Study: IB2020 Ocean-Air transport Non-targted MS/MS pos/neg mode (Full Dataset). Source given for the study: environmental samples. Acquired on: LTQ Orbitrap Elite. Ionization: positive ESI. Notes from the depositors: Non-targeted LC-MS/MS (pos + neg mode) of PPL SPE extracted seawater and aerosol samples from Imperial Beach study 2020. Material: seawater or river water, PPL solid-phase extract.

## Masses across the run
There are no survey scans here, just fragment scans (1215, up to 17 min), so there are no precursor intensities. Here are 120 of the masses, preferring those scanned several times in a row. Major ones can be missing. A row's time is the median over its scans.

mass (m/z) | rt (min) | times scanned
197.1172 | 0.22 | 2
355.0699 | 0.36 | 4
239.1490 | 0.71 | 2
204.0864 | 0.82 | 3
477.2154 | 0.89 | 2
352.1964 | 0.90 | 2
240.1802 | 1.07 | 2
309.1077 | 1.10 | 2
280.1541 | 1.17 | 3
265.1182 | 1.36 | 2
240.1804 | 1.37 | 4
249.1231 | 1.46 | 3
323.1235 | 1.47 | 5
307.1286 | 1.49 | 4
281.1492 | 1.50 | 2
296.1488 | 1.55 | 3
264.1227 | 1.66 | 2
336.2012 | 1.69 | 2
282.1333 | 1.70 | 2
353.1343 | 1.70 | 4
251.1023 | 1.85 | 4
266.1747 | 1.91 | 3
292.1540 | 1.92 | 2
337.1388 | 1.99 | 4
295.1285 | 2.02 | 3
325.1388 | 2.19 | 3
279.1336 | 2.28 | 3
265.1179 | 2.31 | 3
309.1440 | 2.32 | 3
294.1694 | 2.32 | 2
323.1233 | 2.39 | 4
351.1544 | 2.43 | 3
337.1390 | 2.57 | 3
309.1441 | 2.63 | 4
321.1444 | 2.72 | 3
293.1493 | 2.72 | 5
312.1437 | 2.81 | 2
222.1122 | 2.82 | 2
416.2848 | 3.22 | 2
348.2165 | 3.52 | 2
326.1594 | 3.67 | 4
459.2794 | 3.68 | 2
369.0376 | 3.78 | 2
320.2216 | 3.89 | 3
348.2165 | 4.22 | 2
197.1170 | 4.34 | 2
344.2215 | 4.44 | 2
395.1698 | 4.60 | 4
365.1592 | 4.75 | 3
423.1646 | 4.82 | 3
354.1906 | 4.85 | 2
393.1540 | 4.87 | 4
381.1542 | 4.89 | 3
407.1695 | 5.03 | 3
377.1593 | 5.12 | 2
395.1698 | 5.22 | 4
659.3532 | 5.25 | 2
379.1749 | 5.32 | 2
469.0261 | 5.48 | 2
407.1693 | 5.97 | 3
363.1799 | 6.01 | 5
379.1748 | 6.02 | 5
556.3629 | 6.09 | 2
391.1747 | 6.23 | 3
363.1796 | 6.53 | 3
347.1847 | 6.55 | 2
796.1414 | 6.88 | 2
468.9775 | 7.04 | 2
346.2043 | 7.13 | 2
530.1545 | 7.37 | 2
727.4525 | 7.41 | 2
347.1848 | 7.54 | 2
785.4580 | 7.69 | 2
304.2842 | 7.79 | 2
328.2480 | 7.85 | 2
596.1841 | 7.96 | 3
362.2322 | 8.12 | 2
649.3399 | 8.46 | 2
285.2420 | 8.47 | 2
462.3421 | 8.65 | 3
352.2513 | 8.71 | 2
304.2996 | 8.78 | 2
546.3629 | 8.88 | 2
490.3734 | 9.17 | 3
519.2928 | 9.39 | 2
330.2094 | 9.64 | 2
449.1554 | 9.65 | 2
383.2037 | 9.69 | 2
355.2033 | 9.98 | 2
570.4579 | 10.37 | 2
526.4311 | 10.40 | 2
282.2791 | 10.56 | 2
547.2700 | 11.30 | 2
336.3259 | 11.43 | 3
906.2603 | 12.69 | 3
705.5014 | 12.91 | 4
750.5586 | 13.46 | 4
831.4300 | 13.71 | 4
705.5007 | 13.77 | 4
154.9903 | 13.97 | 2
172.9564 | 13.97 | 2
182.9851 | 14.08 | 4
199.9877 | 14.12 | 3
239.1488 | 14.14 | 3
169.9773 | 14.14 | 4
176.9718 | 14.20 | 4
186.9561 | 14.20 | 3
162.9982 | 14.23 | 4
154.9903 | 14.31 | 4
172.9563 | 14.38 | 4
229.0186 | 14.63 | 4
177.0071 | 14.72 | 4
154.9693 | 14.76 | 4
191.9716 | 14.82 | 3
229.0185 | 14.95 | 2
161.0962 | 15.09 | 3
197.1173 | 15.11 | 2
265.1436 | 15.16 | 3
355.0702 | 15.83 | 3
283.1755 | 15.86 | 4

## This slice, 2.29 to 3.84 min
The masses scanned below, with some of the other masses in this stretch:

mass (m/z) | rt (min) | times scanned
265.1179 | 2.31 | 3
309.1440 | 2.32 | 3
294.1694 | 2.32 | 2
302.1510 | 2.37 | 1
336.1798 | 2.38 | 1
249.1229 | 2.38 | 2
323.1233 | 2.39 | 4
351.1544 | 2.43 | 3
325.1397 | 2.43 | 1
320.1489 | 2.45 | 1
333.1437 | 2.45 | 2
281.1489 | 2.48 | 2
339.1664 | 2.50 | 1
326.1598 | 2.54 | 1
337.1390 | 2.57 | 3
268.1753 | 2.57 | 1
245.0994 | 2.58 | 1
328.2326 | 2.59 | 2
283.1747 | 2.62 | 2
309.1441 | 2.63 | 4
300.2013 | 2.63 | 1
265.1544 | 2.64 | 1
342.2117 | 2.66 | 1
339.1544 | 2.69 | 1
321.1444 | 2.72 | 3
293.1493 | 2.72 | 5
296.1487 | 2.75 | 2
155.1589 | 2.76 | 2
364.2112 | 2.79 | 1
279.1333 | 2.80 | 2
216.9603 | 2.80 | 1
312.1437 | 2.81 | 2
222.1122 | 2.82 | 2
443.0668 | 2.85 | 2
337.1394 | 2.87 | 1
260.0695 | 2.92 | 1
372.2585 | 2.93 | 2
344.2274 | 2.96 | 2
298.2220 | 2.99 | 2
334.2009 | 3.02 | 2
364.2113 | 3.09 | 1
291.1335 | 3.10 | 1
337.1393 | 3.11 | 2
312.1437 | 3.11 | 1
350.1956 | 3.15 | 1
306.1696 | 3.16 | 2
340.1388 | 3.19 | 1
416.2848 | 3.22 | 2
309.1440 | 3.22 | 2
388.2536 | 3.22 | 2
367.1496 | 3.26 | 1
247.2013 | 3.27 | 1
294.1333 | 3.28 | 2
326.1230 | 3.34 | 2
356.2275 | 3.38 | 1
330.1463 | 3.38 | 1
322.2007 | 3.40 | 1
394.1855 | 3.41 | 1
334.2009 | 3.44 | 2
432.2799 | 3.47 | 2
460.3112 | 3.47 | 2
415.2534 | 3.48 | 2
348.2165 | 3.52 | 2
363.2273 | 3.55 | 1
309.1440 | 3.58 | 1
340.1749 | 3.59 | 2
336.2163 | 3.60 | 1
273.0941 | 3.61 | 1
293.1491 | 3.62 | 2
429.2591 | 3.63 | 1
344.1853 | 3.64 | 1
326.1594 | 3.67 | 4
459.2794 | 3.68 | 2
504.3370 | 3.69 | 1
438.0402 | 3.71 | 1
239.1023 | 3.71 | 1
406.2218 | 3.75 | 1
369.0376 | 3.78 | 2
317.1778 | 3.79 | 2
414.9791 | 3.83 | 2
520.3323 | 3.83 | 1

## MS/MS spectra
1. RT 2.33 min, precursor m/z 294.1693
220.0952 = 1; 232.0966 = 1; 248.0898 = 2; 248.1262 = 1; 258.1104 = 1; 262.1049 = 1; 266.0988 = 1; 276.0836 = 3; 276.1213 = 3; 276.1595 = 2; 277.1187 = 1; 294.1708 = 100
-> Reads as metal adduct ion. A better scan would help confirm this. (p = 0.68)

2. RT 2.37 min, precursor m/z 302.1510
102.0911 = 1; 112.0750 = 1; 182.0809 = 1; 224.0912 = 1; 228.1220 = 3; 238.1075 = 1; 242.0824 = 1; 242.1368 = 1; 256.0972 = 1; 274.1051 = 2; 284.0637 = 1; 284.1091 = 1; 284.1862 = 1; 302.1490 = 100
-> Fragments with one fitting formula: 112.0750 C6H10NO+, 102.0911 C5H12NO+. No formula scored well. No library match.

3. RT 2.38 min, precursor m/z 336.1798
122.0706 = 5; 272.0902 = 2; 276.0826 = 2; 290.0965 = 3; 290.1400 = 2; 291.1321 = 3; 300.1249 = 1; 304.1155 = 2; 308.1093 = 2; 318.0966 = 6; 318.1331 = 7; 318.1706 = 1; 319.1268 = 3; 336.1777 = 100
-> Fragments with one fitting formula: 122.0706 C6H8N3+. No formula scored well. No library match.

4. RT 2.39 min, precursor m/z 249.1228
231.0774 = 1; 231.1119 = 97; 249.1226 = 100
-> Likely formula C13H16N2O3 ([M+H]+, ion C13H17N2O3+). (p = 0.86).
Annotated peaks:
  231.1119 C13H15N2O2+ loss of H2O
  249.1226 C13H17N2O3+ precursor
Chance of each structure for C13H16N2O3 [M+H]+:
  COc1ccc(C(O)c2nccn2C)cc1OC 0.12
  something else 0.88

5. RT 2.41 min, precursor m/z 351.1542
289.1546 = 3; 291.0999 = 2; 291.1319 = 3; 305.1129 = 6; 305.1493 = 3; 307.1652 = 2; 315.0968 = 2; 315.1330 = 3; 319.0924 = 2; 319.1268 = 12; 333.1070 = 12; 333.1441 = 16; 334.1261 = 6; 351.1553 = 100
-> Tentative composition C17H23N2O6+.

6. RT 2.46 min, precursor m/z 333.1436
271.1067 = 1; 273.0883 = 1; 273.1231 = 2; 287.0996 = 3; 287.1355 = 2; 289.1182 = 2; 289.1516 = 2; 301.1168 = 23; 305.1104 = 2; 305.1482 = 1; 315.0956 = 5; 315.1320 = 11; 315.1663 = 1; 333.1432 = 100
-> Likely formula C17H20N2O5 ([M+H]+, ion C17H21N2O5+). (p = 0.84).
Annotated peaks:
  271.1067 C15H15N2O3+ loss of C2H6O2
  273.1231 C15H17N2O3+ loss of C2H4O2
  301.1168 C16H17N2O4+ loss of CH4O
  305.1482 C16H21N2O4+ loss of CO
  315.1320 C17H19N2O4+ loss of H2O
  333.1432 C17H21N2O5+ precursor

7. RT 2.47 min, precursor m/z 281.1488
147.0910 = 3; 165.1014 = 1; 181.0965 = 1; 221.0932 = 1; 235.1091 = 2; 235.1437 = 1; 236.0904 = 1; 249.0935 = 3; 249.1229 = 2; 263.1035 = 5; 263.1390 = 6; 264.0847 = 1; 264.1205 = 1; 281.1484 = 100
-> Tentative composition C14H21N2O4+.

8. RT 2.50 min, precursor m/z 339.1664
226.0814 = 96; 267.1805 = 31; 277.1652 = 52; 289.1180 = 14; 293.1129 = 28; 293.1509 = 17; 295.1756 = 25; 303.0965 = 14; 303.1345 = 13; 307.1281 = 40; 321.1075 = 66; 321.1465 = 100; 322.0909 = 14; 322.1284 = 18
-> Precursor loses CO2 to 295.1756. No formula scored well. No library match.

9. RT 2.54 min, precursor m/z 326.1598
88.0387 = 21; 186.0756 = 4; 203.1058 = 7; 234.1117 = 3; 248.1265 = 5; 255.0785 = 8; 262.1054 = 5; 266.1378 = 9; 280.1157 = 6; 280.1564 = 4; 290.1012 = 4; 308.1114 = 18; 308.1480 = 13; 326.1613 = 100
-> Precursor loses H2O to 308.1480, C2H6O to 280.1157, C2H4O2 to 266.1378. Fragments with one fitting formula: 88.0387 C3H6NO2+. No formula scored well. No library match.

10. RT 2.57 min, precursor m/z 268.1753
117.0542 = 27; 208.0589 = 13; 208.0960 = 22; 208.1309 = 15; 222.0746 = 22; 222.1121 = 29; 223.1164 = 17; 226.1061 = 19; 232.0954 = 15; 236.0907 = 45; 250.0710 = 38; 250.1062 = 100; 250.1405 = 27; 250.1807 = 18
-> The ion is C11H26NO6+. A better scan would help confirm this.

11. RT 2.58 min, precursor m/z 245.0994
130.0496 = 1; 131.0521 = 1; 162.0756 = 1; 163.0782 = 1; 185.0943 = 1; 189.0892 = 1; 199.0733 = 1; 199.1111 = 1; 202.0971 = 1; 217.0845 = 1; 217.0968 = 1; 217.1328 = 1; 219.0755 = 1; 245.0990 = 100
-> The ion is C9H18NaO6+. Another ion of the same compound would help confirm this.

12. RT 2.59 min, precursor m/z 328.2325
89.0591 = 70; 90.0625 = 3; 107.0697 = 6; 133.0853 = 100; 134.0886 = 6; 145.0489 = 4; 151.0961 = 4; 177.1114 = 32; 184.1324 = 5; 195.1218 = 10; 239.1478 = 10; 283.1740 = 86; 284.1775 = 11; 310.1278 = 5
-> [M+NH4]+ of C14H30O7; best candidate, uncertain: CCOCCOCCOCCOCCOCCOCCO. (p = 0.61). Likely class: Organooxygen compounds.
Annotated peaks:
  89.0591 C4H9O2+
  107.0697 C4H11O3+
  133.0853 C6H13O3+
  151.0961 C6H15O4+
  177.1114 C8H17O4+
  195.1218 C8H19O5+
  239.1478 C10H23O6+ loss of C4H11NO
  283.1740 C12H27O7+ loss of C2H7N
Chance of each structure for C14H30O7 [M+NH4]+:
  CCOCCOCCOCCOCCOCCOCCO 0.61
  something else 0.39

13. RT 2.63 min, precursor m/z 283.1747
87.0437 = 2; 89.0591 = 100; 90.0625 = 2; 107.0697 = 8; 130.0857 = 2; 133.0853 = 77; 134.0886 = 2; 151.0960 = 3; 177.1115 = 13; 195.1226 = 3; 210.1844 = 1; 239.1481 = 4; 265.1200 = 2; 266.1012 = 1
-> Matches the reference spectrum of Hexaethylene glycol. Formula C12H26O7, ion [M+H]+, structure OCCOCCOCCOCCOCCOCCO. Belongs to Organooxygen compounds.
Annotated peaks:
  87.0437 C4H7O2+
  89.0591 C4H9O2+ (piece *CCOCCO)
  133.0853 C6H13O3+ (piece *CCOCCOCCO)
  151.0960 C6H15O4+ (piece *OCCOCCOCCO)
  177.1115 C8H17O4+ (piece *CCOCCOCCOCCO)
  195.1226 C8H19O5+ (piece *OCCOCCOCCOCCO)
  239.1481 C10H23O6+ loss of C2H4O

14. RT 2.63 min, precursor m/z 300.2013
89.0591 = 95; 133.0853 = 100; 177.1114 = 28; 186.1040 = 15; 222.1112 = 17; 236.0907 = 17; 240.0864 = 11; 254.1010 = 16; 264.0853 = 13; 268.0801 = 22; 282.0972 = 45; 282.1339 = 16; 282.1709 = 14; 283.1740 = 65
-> Appears at about the same time as scan 13, and the two masses fit one molecule, C12H26O7, as [M+H]+ there and [M+NH4]+ here. Tentatively Hexaethylene glycol, OCCOCCOCCOCCOCCOCCO or a related isomer (C12H26O7, [M+NH4]+). A better scan would help confirm this. (p = 0.55).
Annotated peaks:
  89.0591 C4H9O2+
  133.0853 C6H13O3+
  283.1740 C12H27O7+ loss of NH3
Chance of each structure for C12H26O7 [M+NH4]+:
  Hexaethylene glycol, OCCOCCOCCOCCOCCOCCO 0.24
  something else 0.76

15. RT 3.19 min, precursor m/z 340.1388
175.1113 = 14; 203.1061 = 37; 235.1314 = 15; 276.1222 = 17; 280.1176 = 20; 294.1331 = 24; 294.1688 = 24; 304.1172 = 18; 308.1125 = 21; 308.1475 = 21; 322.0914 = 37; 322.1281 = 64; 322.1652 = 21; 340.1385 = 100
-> The ion is C16H22NO7+.

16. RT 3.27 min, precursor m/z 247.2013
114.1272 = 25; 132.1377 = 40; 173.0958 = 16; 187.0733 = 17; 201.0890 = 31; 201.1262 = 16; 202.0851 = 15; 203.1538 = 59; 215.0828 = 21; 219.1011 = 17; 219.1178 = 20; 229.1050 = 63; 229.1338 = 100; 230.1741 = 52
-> The ion is C12H27N2O3+. A better scan would help confirm this.

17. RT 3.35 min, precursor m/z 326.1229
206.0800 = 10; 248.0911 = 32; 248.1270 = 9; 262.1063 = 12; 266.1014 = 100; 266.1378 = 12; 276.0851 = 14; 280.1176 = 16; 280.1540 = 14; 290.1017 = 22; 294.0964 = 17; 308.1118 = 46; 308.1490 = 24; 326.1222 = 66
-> The ion is C15H20NO7+. A better scan would help confirm this. (p = 0.98).
Annotated peaks:
  206.0800 C11H12NO3+
  248.0911 C13H14NO4+ loss of C2H6O3
  248.1270 C14H18NO3+ loss of CH2O4
  262.1063 C14H16NO4+ loss of CH2O2 + H2O
  266.1014 C13H16NO5+ loss of C2H4O2
  276.0851 C14H14NO5+
  280.1176 C14H18NO5+ loss of CH2O2
  290.1017 C15H16NO5+ loss of 2 H2O
  294.0964 C14H16NO6+ loss of CH4O
  308.1118 C15H18NO6+ loss of H2O
  326.1222 C15H20NO7+ precursor

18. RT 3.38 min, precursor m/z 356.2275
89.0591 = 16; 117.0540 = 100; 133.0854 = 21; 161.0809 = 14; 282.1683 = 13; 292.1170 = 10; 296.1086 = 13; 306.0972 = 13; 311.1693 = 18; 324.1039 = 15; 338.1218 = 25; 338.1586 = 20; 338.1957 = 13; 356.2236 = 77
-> Precursor loses C2H7N to 311.1693. Fragments with one fitting formula: 133.0854 C6H13O3+, 117.0540 C5H9O3+, 89.0591 C4H9O2+. Commonly read as 133.0854 (polyethylene glycol unit), 89.0591 (polyethylene glycol unit), though other structures fit. Formula candidates: C15H34NO8+ 0.14. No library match.

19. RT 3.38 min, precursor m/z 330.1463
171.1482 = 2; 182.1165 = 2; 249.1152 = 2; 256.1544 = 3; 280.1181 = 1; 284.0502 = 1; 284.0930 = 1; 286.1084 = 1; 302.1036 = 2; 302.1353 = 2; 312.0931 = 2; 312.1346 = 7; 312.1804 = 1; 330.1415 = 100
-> Precursor loses H2O to 312.1346. Fragments with one fitting formula: 171.1482 C9H19N2O+. No formula scored well. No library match.

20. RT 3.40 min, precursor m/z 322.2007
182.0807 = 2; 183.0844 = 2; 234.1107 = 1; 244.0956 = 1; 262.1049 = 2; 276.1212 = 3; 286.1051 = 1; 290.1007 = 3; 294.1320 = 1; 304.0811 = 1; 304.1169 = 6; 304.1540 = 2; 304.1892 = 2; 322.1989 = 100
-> Tentative composition C18H28NO4+. A better scan would help confirm this.

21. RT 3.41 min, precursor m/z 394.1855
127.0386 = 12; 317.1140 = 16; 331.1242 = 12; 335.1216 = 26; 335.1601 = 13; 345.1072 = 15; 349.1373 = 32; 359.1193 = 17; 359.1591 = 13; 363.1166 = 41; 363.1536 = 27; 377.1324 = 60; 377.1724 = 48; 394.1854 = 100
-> Fragments with one fitting formula: 127.0386 C6H7O3+. No formula scored well. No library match.

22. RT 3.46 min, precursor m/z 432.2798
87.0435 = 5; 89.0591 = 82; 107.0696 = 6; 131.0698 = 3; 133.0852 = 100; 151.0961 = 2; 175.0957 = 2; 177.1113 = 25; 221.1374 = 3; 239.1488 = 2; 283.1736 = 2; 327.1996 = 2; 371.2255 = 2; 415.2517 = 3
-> Likely Nonaethylene glycol, OCCOCCOCCOCCOCCOCCOCCOCCOCCO (C18H38O10, [M+NH4]+). (p = 0.88). Likely class: Organooxygen compounds.
Annotated peaks:
  87.0435 C4H7O2+
  89.0591 C4H9O2+ (piece *CCOCCO)
  107.0696 C4H11O3+ (piece *OCCOCCO)
  133.0852 C6H13O3+ (piece *CCOCCOCCO)
  177.1113 C8H17O4+ (piece *CCOCCOCCOCCO)
Chance of each structure for C18H38O10 [M+NH4]+:
  Nonaethylene glycol, OCCOCCOCCOCCOCCOCCOCCOCCOCCO 0.88
  something else 0.12

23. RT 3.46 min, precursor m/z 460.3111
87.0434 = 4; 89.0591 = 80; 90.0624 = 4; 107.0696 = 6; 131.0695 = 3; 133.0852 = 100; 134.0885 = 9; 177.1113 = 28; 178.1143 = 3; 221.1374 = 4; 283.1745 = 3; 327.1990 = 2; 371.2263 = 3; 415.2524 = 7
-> [M+NH4]+ of C20H42O10; best candidate, uncertain: PEG-10EO, CCOCCOCCOCCOCCOCCOCCOCCOCCOCCO. (p = 0.55).
Annotated peaks:
  89.0591 C4H9O2+
  107.0696 C4H11O3+
  133.0852 C6H13O3+
  177.1113 C8H17O4+
  221.1374 C10H21O5+
  415.2524 C18H39O10+ loss of C2H7N
Chance of each structure for C20H42O10 [M+NH4]+:
  PEG-10EO, CCOCCOCCOCCOCCOCCOCCOCCOCCOCCO 0.55
  something else 0.45

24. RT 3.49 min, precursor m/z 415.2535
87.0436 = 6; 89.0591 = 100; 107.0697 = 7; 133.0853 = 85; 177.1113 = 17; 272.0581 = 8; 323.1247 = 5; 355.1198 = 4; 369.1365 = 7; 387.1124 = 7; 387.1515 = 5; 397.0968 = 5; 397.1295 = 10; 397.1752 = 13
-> Appears at about the same time as scan 22, and the two masses fit one molecule, C18H38O10, as [M+NH4]+ there and [M+H]+ here. [M+H]+ of C18H38O10; best candidate, uncertain: Nonaethylene glycol, OCCOCCOCCOCCOCCOCCOCCOCCOCCO. (p = 0.59). Likely class: Organooxygen compounds.
Annotated peaks:
  87.0436 C4H7O2+
  89.0591 C4H9O2+
  107.0697 C4H11O3+
  133.0853 C6H13O3+
  177.1113 C8H17O4+
Chance of each structure for C18H38O10 [M+H]+:
  Nonaethylene glycol, OCCOCCOCCOCCOCCOCCOCCOCCOCCO 0.59
  something else 0.41

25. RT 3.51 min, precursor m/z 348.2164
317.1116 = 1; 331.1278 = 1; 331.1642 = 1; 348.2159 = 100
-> The ion is C20H30NO4+. A better scan would help confirm this.

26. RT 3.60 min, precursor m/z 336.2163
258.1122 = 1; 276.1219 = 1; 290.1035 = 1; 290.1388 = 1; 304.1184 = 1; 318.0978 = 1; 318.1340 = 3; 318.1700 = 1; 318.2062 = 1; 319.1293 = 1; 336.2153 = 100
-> Likely calcium adduct ion: CaC13H34N3O4+. (p = 0.58)

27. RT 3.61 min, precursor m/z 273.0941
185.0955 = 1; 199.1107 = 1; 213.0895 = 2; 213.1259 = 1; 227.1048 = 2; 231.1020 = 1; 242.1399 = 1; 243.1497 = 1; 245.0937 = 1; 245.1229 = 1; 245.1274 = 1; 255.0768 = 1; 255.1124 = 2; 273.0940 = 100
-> Tentative composition C10H18NaO7+. Another ion of the same compound would help confirm this.

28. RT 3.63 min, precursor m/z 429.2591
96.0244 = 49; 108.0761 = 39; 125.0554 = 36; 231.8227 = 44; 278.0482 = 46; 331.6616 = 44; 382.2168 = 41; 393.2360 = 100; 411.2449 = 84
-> The ion is C21H37N2O7+. A better scan would help confirm this.

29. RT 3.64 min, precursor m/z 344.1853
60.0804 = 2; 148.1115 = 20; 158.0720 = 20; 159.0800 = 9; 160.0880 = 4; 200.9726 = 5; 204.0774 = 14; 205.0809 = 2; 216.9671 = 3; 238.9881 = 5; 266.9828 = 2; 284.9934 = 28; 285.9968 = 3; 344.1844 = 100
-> Fragments with one fitting formula: 148.1115 C10H14N+, 60.0804 C3H10N+. No formula scored well. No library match.

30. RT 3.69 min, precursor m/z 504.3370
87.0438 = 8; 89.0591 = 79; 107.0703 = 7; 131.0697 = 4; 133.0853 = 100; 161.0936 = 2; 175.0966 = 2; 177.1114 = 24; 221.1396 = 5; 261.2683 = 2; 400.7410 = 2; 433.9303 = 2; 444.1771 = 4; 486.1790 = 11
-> [M+NH4]+ of C22H46O11; best candidate, uncertain: CCOCCOCCOCCOCCOCCOCCOCCOCCOCCOCCO. (p = 0.62). Likely class: Organooxygen compounds.
Annotated peaks:
  87.0438 C4H7O2+
  89.0591 C4H9O2+
  107.0703 C4H11O3+
  131.0697 C6H11O3+
  133.0853 C6H13O3+
  177.1114 C8H17O4+
Chance of each structure for C22H46O11 [M+NH4]+:
  CCOCCOCCOCCOCCOCCOCCOCCOCCOCCOCCO 0.62
  OCCOCCOCCOCCOCCCCOCCOCCOCCOCCOCCO 0.03
  something else 0.35

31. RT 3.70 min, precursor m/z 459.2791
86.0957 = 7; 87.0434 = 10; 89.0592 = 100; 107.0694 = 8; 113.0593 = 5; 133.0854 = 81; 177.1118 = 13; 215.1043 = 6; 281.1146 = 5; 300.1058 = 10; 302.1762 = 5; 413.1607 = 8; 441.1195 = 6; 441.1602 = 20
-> Likely decaethylene glycol, OCCOCCOCCOCCOCCOCCOCCOCCOCCOCCO (C20H42O11, [M+H]+). (p = 0.83). Likely class: Organooxygen compounds.
Annotated peaks:
  87.0434 C4H7O2+
  89.0592 C4H9O2+ (piece *CCOCCO)
  107.0694 C4H11O3+ (piece *OCCOCCO)
  113.0593 C6H9O2+
  133.0854 C6H13O3+ (piece *CCOCCOCCO)
  177.1118 C8H17O4+ (piece *CCOCCOCCOCCO)
Chance of each structure for C20H42O11 [M+H]+:
  decaethylene glycol, OCCOCCOCCOCCOCCOCCOCCOCCOCCOCCO 0.83
  something else 0.17

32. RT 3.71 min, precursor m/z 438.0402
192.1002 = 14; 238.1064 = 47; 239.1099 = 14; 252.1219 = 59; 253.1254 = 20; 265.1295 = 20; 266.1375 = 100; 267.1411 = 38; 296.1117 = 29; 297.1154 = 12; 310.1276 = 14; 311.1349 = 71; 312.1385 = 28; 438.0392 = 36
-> No formula scored well. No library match.

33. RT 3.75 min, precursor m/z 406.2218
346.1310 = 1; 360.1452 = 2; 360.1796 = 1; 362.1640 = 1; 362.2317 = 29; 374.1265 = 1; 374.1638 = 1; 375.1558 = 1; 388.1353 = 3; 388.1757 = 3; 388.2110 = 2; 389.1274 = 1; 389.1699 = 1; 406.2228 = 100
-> Tentative composition C22H32NO6+. (p = 0.72).
Annotated peaks:
  362.2317 C21H32NO4+ loss of CO2
  388.2110 C22H30NO5+ loss of H2O
  406.2228 C22H32NO6+ precursor

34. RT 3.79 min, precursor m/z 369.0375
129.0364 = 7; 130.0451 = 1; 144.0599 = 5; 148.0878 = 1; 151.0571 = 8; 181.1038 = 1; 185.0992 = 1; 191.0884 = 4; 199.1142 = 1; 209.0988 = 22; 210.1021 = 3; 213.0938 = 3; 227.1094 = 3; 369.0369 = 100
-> Formula candidates: C16H18O4PS2+ 0.37. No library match.

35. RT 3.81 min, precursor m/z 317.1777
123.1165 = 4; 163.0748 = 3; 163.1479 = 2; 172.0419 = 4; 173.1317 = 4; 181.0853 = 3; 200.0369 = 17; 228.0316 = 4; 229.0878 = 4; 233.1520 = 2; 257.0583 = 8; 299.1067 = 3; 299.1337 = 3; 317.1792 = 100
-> Fragments with one fitting formula: 173.1317 C13H17+, 123.1165 C9H15+. No formula scored well. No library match.

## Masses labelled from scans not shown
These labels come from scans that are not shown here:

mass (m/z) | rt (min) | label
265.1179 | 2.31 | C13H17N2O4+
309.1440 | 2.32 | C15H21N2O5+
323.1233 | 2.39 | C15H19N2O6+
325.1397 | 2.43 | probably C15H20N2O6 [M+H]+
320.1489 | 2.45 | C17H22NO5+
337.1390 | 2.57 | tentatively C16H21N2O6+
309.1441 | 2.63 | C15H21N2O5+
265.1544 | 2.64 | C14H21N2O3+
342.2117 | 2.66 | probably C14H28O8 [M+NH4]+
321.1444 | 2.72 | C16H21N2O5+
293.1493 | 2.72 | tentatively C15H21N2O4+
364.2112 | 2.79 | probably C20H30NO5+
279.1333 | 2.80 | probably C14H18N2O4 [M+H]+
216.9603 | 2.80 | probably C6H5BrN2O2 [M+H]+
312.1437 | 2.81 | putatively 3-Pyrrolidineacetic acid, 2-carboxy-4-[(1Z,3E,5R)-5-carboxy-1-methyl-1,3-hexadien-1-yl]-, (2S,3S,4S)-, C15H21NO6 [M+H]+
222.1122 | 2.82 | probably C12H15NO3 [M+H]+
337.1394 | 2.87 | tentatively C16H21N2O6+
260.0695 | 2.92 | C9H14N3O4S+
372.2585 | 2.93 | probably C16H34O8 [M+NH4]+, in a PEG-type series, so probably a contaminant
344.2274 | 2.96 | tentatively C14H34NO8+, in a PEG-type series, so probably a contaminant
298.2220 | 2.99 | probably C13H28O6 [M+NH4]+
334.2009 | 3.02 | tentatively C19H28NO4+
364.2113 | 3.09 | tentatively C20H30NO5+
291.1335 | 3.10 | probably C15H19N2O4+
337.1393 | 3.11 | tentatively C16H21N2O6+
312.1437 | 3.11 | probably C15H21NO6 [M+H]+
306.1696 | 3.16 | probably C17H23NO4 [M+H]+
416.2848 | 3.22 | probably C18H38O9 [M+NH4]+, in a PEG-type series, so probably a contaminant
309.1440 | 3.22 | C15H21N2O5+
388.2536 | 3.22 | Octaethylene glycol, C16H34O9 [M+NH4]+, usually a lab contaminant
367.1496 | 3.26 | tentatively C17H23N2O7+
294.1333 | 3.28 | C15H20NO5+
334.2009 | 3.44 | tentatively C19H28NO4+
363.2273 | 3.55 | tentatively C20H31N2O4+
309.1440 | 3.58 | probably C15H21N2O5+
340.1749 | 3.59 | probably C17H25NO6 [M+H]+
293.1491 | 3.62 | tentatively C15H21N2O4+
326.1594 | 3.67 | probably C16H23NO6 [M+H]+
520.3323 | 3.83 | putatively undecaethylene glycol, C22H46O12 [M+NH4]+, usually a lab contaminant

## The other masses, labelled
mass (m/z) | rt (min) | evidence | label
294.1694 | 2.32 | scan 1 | probably a metal adduct ion
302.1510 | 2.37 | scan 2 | unknown
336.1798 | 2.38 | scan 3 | unknown
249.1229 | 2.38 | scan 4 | probably C13H16N2O3 [M+H]+
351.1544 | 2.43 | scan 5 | tentatively C17H23N2O6+
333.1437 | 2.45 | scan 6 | probably C17H20N2O5 [M+H]+
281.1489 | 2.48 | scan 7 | tentatively C14H21N2O4+
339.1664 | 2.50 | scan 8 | unknown
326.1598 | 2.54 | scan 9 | unknown
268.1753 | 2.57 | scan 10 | probably C11H26NO6+
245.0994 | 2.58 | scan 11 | probably C9H18NaO6+
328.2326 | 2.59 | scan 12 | tentatively CCOCCOCCOCCOCCOCCOCCO, C14H30O7 [M+NH4]+, usually a lab contaminant
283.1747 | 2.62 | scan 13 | putatively Hexaethylene glycol, C12H26O7 [M+H]+, usually a lab contaminant
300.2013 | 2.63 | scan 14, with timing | probably [M+NH4]+ of the molecule that gives 283.1747 (putatively Hexaethylene glycol), usually a lab contaminant
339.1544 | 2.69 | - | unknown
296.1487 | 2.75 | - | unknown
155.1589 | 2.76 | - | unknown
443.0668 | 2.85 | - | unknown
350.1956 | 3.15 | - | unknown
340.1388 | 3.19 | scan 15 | probably C16H22NO7+
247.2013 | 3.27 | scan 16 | probably C12H27N2O3+
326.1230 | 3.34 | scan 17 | probably C15H20NO7+
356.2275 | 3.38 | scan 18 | unknown
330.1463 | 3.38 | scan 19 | unknown
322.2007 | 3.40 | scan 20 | tentatively C18H28NO4+
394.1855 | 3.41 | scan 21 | unknown
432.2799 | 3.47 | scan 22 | likely Nonaethylene glycol, C18H38O10 [M+NH4]+, usually a lab contaminant
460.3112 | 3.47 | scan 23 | tentatively PEG-10EO, C20H42O10 [M+NH4]+, usually a lab contaminant
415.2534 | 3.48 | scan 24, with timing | probably [M+H]+ of the molecule that gives 432.2799 (likely Nonaethylene glycol), usually a lab contaminant
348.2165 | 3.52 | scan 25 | probably C20H30NO4+
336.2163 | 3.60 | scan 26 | probably a calcium adduct ion
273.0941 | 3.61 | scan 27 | tentatively C10H18NaO7+
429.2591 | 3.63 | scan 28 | probably C21H37N2O7+
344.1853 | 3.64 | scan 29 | unknown
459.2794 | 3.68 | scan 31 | likely decaethylene glycol, C20H42O11 [M+H]+, usually a lab contaminant
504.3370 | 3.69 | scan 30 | tentatively CCOCCOCCOCCOCCOCCOCCOCCOCCOCCOCCO, C22H46O11 [M+NH4]+, usually a lab contaminant
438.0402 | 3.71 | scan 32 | unknown
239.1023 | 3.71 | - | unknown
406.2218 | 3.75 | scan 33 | tentatively C22H32NO6+
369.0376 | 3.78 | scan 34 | unknown
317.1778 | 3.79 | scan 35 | unknown
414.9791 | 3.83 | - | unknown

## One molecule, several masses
- At 2.62 min, 2 masses probably come from one molecule, putatively Hexaethylene glycol (C12H26O7), usually a lab contaminant: 283.1747 [M+H]+ and 300.2013 [M+NH4]+.
- At 3.47 min, 2 masses probably come from one molecule, likely Nonaethylene glycol (C18H38O10), usually a lab contaminant: 432.2799 [M+NH4]+ and 415.2534 [M+H]+.